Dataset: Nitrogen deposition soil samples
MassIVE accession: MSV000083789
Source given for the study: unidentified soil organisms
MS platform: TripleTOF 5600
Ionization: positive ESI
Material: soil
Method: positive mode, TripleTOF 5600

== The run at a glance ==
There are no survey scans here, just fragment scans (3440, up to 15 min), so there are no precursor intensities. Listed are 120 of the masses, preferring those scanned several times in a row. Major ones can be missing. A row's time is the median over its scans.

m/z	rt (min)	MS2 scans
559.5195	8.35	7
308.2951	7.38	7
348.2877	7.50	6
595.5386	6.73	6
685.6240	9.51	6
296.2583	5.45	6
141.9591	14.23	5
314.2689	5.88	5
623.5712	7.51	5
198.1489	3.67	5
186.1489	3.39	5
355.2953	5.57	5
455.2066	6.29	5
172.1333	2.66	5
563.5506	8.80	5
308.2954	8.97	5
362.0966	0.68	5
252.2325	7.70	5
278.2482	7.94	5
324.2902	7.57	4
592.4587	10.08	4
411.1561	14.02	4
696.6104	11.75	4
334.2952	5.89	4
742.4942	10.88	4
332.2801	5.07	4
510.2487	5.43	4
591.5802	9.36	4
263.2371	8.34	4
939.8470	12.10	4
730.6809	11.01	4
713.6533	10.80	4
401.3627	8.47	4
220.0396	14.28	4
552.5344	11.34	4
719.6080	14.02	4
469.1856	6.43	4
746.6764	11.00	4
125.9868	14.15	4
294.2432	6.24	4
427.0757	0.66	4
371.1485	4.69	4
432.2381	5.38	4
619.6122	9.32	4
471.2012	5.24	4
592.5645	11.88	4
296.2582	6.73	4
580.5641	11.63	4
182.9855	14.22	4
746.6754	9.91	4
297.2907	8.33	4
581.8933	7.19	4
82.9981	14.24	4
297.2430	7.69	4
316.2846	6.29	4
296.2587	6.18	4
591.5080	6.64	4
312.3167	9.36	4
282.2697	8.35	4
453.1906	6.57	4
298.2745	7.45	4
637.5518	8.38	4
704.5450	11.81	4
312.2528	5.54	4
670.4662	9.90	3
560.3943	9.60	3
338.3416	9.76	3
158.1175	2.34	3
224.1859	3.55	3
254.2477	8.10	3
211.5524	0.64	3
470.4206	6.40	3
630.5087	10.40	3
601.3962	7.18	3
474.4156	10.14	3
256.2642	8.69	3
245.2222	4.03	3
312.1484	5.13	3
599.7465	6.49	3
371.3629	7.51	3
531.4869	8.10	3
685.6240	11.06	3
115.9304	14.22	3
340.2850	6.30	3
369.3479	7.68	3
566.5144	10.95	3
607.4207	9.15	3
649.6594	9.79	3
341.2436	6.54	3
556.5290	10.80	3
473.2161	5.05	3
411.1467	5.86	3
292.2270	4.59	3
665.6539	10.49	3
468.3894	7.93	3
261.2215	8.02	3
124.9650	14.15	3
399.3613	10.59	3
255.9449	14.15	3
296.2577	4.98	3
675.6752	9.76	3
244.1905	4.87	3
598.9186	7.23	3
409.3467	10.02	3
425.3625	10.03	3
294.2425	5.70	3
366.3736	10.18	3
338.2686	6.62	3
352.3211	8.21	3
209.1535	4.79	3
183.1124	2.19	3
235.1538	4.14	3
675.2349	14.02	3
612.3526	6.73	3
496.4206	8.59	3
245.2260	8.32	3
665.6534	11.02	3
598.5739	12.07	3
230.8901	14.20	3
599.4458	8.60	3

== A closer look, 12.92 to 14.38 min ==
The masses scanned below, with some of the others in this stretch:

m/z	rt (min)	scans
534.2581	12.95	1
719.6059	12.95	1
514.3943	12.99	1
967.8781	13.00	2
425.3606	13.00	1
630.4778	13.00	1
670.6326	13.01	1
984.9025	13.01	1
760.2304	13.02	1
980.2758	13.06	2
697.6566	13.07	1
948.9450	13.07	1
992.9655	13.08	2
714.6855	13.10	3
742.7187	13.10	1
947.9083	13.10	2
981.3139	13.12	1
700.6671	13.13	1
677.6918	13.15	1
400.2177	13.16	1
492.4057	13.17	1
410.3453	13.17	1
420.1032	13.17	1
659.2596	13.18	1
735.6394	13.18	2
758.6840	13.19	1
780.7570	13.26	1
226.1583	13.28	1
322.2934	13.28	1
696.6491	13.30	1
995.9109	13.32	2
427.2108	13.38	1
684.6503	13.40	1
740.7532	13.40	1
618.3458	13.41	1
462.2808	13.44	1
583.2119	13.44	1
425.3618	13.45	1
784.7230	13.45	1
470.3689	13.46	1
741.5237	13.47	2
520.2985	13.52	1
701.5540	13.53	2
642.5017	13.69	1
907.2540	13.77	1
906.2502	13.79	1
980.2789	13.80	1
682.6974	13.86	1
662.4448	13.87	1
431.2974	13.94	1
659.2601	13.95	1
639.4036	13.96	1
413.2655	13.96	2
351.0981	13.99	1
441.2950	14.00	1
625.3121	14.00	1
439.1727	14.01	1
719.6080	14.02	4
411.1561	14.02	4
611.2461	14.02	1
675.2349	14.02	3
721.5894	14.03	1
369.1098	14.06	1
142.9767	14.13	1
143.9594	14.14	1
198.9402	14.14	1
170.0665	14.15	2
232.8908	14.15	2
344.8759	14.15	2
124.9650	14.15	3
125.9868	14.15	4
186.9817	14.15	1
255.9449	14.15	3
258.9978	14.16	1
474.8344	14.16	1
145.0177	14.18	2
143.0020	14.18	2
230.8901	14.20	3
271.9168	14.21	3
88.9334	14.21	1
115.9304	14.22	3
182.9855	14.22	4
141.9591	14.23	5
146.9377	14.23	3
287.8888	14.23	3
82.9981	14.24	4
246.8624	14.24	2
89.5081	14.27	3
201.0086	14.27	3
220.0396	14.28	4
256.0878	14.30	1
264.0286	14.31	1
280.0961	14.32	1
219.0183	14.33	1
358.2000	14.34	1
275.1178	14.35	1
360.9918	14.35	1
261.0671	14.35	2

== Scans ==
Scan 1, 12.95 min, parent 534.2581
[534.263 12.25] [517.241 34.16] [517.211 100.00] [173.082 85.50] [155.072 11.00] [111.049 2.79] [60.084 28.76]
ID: Best ion formula, uncertain: C24H40NO12+. A better scan would help confirm this.

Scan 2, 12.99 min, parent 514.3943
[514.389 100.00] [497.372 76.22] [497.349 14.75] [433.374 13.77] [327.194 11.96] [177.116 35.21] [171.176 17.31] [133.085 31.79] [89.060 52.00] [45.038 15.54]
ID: Small ions: 89.060 C4H9O2+. Commonly read as 89.060 (polyethylene glycol unit), though other structures fit.

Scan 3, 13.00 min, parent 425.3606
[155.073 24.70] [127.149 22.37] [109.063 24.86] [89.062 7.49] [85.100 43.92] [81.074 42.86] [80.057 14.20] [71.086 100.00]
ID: [M+H]+ of C26H48O4, probably DINCH, CC(C)CCCCCCOC(=O)C1CCCCC1C(=O)OCCCCCCC(C)C. Class: Fatty Acyls.
Peak formulas, by exact mass:
127.149 C9H19+ (piece *CCCCCCC(C)C)
109.063 C7H9O+
85.100 C6H13+ (piece *CCCC(C)C)
71.086 C5H11+ (piece *CCC(C)C)
Structure candidates for C26H48O4 [M+H]+, most likely first:
DINCH, CC(C)CCCCCCOC(=O)C1CCCCC1C(=O)OCCCCCCC(C)C (0.75)
CC(C)CCCCCCCOC(=O)C1CCCCC1C(=O)OCCCCCC(C)C (0.06)
CC(C)CCCCCCCCCCOC(=O)C1CCCCC1C(=O)OCCC(C)C (0.03)
not listed (0.16)

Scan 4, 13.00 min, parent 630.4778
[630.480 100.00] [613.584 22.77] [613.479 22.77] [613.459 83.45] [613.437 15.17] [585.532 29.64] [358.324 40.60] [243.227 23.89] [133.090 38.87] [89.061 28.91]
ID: Best ion formula, uncertain: C31H68NO11+.

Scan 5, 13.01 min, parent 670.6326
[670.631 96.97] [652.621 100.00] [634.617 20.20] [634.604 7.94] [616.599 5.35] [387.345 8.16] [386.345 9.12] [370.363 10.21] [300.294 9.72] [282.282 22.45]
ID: C41H84NO5+; most likely C41H83NO5 as [M+H]+. No structure assigned. Class: Sphingolipids. A better scan would help confirm this.
Peak formulas, by exact mass:
670.631 precursor
652.621 C41H82NO4+
634.617 C41H80NO3+
616.599 C41H78NO2+
387.345 C23H47O4+

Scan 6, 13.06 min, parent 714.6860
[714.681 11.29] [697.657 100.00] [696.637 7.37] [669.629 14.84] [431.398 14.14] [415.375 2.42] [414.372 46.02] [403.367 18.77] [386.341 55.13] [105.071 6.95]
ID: C46H88N3O2+; most likely C46H84N2O2 as [M+NH4]+. No structure assigned.
Peak formulas, by exact mass:
714.681 precursor
697.657 C46H85N2O2+
669.629 C44H81N2O2+
431.398 C28H51N2O+
414.372 C28H48NO+
403.367 C26H47N2O+
386.341 C26H44NO+
105.071 C8H9+
Structure candidates for C46H84N2O2 [M+NH4]+, most likely first:
CCCCCCCCCCCCCCCCCCCC(=O)NCc1cccc(CNC(=O)CCCCCCCCCCCCCCCCC)c1 (in silico) (0.16)
not listed (0.84)

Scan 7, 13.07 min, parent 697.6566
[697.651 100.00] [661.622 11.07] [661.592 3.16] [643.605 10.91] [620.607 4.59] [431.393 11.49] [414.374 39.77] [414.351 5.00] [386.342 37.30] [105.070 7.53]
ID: Comes out with scan 6, and the two masses fit one molecule, C46H84N2O2, as [M+NH4]+ there and [M+H]+ here. Going by this scan only: Candidate ion formulas, none certain: C46H85N2O2+, score 0.10.

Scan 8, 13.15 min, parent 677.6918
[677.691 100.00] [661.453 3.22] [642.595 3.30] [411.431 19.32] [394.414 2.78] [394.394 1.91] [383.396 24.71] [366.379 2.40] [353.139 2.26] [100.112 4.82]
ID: C44H89N2O2+; most likely C44H88N2O2 as [M+H]+. No structure assigned. Class: Fatty Acyls.
Peak formulas, by exact mass:
677.691 precursor
411.431 C26H55N2O+
383.396 C24H51N2O+
100.112 C6H14N+

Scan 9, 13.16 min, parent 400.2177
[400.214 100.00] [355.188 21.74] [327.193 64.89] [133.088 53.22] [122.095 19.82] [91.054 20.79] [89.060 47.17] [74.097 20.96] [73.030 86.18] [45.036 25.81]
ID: Best ion formula, uncertain: C16H34NO10+.
Peak formulas, by exact mass:
400.214 precursor
91.054 C7H7+
89.060 C4H9O2+
73.030 C3H5O2+

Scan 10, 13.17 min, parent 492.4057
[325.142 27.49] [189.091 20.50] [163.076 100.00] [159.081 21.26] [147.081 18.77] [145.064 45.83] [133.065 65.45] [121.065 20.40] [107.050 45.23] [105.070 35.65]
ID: Candidate ion formulas, none certain: C30H54NO4+, score 0.61. If right, neutral C30H53NO4, [M+H]+. Under C30H54NO4+: fragment formulas: 189.091 C12H13O2+, 163.076 C10H11O2+, 159.081 C11H11O+, 147.081 C10H11O+, 145.064 C10H9O+, 133.065 C9H9O+, 121.065 C8H9O+, 107.050 C7H7O+, 105.070 C8H9+.

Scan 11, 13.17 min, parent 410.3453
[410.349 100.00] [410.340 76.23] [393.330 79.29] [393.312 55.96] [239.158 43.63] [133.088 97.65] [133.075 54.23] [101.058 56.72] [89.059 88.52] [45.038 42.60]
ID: Small ions: 89.059 C4H9O2+. Commonly read as 89.059 (polyethylene glycol unit), though other structures fit.

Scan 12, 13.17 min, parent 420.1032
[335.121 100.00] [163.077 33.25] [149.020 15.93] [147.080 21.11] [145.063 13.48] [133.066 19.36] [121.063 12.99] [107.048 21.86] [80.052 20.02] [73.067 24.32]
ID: Best ion formula, uncertain: C19H16F6NO3+.

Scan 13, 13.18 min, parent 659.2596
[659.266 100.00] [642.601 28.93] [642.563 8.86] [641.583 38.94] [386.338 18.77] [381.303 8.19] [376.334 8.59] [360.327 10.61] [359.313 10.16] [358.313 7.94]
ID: Best ion formula, uncertain: C39H40NaO8+. Another ion of the same compound would help confirm this.

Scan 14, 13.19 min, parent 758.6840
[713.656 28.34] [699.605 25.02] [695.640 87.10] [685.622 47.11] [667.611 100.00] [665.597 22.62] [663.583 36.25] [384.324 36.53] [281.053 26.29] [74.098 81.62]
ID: Small ions: 74.098 C4H12N+.

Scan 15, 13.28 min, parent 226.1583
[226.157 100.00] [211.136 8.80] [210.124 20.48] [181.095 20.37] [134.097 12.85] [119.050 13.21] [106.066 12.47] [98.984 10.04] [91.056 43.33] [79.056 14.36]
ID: Best ion formula, uncertain: C16H20N+.

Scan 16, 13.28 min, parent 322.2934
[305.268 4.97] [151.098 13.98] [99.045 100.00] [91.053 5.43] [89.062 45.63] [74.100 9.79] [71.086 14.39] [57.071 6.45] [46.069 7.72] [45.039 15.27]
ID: Small ions: 99.045 C5H7O2+, 71.086 C5H11+, 57.071 C4H9+.

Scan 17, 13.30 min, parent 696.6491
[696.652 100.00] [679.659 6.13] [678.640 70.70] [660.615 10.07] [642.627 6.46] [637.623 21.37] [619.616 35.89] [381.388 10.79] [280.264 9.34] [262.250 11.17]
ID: Probably Cer 43:1;O4, C43H85NO5, as [M+H]+.

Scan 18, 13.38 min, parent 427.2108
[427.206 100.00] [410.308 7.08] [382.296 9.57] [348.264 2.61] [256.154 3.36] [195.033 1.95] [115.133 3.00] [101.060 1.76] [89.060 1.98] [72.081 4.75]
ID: Best ion formula, uncertain: C23H32NaO6+. Another ion of the same compound would help confirm this.

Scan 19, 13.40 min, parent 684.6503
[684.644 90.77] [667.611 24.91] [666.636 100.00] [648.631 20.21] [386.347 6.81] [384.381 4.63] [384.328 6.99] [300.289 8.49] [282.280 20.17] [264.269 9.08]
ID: Tentatively the lipid Cer 42:0;O4 (C42H85NO5, [M+H]+).
Peak formulas, by exact mass:
684.644 precursor
666.636 C42H84NO4+
648.631 C42H82NO3+
384.381 C24H50NO2+
300.289 C18H38NO2+
282.280 C18H36NO+
264.269 C18H34N+

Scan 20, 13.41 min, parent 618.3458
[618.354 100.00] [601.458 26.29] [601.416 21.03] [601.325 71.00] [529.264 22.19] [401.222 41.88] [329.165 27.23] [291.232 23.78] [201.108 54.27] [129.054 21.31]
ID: Unknown.

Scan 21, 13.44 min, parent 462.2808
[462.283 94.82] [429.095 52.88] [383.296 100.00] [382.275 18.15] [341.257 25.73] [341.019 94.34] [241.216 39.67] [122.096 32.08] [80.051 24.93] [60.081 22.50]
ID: Small ions: 80.051 C5H6N+, 60.081 C3H10N+.

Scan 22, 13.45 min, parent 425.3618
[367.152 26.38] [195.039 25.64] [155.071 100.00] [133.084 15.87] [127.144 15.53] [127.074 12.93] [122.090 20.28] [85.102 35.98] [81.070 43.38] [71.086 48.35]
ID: [M+H]+ of C26H48O4; a weak lead is DINCH, CC(C)CCCCCCOC(=O)C1CCCCC1C(=O)OCCCCCCC(C)C or something close to it. Class: Fatty Acyls.
Peak formulas, by exact mass:
155.071 C8H11O3+
127.074 C7H11O2+
85.102 C6H13+
81.070 C6H9+
71.086 C5H11+
Structure candidates for C26H48O4 [M+H]+, most likely first:
DINCH, CC(C)CCCCCCOC(=O)C1CCCCC1C(=O)OCCCCCCC(C)C (0.43)
bis(5-methyloctyl) cyclohexane-1,2-dicarboxylate, CCCC(C)CCCCOC(=O)C1CCCCC1C(=O)OCCCCC(C)CCC (0.05)
CCCOC(=O)C1CCCCC1C(=O)OCCCCCCCCCCCCC(C)C (0.05)
CC(C)CCCCCCCOC(=O)C1CCCCC1C(=O)OCCCCCC(C)C (0.04)
2-O-(7-methyloctyl) 1-O-nonyl cyclohexane-1,2-dicarboxylate, CCCCCCCCCOC(=O)C1CCCCC1C(=O)OCCCCCCC(C)C (0.04)
not listed (0.39)

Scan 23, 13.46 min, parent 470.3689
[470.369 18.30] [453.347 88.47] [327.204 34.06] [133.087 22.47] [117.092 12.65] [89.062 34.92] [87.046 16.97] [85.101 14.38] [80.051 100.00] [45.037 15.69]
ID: Small ions: 117.092 C6H13O2+, 85.101 C6H13+, 80.051 C5H6N+.

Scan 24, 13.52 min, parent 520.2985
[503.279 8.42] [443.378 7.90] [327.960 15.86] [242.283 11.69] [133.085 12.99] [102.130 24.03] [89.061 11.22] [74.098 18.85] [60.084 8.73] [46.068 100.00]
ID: Small ions: 89.061 C4H9O2+, 74.098 C4H12N+.

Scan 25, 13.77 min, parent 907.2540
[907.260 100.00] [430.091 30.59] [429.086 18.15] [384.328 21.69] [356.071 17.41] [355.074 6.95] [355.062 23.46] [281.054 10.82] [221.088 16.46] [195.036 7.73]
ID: Reads as siloxane background ion.

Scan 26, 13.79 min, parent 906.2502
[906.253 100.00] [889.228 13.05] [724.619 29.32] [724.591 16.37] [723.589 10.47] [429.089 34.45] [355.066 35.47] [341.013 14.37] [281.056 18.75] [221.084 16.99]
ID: Reads as siloxane background ion.

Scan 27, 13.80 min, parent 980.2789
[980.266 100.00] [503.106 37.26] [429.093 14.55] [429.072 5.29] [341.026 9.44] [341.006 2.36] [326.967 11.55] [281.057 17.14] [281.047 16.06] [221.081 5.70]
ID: Reads as siloxane background ion. A better scan would help confirm this.

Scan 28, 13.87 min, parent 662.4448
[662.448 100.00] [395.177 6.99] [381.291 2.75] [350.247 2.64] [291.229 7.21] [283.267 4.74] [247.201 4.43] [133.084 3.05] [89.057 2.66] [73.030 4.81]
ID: Small ions: 73.030 C3H5O2+.

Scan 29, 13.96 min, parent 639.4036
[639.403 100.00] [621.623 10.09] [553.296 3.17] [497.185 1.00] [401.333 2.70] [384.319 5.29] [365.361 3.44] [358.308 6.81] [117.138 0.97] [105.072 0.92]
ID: Best ion formula, uncertain: C33H60NaO10+. Another ion of the same compound would help confirm this.

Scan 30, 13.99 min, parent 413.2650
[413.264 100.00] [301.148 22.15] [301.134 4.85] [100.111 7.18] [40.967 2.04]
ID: Best ion formula, uncertain: C24H38NaO4+. A better scan would help confirm this.

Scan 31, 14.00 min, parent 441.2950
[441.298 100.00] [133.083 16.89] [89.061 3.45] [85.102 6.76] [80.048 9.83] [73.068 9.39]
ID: Small ions: 89.061 C4H9O2+, 85.102 C6H13+. Commonly read as 89.061 (polyethylene glycol unit), though other structures fit.

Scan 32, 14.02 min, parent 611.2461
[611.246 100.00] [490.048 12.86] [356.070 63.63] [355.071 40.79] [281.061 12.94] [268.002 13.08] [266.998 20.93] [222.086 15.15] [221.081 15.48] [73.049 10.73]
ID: Reads as siloxane background ion.

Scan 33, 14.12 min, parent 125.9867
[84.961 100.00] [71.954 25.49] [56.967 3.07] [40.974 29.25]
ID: Reads as inorganic or metal-containing ion. A better scan would help confirm this.

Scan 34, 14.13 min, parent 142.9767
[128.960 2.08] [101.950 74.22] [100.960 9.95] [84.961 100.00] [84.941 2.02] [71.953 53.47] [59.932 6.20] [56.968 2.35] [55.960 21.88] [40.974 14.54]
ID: Reads as inorganic or metal-containing ion.

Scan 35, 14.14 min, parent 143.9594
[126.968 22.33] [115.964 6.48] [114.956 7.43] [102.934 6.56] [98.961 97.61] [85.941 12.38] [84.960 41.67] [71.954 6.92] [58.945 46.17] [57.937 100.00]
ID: Reads as inorganic or metal-containing ion.

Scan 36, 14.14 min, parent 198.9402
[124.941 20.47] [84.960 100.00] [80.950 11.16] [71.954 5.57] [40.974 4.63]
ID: Reads as inorganic or metal-containing ion.

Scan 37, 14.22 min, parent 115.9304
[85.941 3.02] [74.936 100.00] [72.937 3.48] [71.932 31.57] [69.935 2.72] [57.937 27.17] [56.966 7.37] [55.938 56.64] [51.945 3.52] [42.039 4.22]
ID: Reads as inorganic or metal-containing ion.

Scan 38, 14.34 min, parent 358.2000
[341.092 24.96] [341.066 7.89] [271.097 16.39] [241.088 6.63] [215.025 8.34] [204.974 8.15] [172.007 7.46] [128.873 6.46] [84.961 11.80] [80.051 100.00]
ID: Best ion formula, uncertain: C21H28NO4+. A better scan would help confirm this. Some main peaks are unassigned, so the spectrum may be mixed.

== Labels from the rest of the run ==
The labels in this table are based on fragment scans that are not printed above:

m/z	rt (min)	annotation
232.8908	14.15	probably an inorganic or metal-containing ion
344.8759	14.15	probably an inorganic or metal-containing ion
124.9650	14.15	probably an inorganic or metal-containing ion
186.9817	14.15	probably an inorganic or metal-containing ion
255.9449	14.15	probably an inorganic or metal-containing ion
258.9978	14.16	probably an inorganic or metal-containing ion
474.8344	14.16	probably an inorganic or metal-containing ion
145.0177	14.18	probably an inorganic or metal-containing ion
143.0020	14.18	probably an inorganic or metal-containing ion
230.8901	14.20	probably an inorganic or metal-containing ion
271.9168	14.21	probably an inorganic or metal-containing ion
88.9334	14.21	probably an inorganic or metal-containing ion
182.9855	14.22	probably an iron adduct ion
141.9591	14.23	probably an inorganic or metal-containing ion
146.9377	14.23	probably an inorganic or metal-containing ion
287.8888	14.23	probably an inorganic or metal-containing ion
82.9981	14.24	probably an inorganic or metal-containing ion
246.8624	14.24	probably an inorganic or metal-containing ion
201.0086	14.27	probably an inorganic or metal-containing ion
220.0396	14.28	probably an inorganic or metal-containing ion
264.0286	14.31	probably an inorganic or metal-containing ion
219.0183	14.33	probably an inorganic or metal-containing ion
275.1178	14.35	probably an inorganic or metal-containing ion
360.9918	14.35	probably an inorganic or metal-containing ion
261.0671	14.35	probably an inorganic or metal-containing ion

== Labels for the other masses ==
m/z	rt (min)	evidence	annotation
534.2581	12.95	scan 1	tentatively C24H40NO12+
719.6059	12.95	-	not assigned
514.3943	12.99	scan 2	not assigned
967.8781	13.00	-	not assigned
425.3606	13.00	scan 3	likely DINCH, C26H48O4 [M+H]+, usually a lab contaminant
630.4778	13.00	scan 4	tentatively C31H68NO11+
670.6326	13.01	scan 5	probably C41H83NO5 [M+H]+
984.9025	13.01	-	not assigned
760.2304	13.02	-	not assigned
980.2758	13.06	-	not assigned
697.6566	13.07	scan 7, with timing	probably [M+H]+ of the molecule that gives 714.6855 (C46H84N2O2)
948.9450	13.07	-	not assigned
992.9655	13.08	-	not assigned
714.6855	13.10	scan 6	probably C46H84N2O2 [M+NH4]+
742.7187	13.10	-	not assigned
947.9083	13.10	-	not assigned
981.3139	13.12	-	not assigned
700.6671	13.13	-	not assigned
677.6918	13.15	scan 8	probably C44H88N2O2 [M+H]+
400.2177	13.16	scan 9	tentatively C16H34NO10+
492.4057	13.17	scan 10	not assigned
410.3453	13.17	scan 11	not assigned
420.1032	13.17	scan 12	tentatively C19H16F6NO3+
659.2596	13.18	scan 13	tentatively C39H40NaO8+
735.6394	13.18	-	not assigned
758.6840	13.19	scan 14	not assigned
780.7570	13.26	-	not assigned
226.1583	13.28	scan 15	tentatively C16H20N+
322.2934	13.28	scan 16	not assigned
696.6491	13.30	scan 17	likely Cer 43:1;O4, C43H85NO5 [M+H]+
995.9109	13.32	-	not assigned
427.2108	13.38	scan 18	tentatively C23H32NaO6+
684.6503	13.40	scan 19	tentatively Cer 42:0;O4, C42H85NO5 [M+H]+
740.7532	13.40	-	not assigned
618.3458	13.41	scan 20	not assigned
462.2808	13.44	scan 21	not assigned
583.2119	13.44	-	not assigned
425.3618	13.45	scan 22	tentatively DINCH or an isomer, C26H48O4 [M+H]+, usually a lab contaminant
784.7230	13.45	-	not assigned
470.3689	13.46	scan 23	not assigned
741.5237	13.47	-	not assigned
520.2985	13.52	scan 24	not assigned
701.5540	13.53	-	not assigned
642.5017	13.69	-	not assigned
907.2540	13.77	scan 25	probably a siloxane background ion
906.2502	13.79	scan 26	probably a siloxane background ion
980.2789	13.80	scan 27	probably a siloxane background ion
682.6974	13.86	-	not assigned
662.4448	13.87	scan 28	not assigned
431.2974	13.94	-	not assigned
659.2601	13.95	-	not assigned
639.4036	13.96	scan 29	tentatively C33H60NaO10+
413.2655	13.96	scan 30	tentatively C24H38NaO4+
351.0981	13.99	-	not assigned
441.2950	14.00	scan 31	not assigned
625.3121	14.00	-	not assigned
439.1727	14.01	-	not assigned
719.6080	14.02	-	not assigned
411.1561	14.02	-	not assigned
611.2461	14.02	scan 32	probably a siloxane background ion
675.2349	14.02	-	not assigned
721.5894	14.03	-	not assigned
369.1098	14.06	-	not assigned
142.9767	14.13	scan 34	probably an inorganic or metal-containing ion
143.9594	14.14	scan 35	probably an inorganic or metal-containing ion
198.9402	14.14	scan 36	probably an inorganic or metal-containing ion
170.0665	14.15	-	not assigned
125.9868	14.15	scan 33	probably an inorganic or metal-containing ion
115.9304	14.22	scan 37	probably an inorganic or metal-containing ion
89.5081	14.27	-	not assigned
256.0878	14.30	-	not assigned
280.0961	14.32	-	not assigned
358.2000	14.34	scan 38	tentatively C21H28NO4+ (the spectrum may be mixed)

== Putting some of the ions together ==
- At 13.10 min, 2 masses probably come from one molecule, C46H84N2O2: 714.6855 [M+NH4]+ and 697.6566 [M+H]+.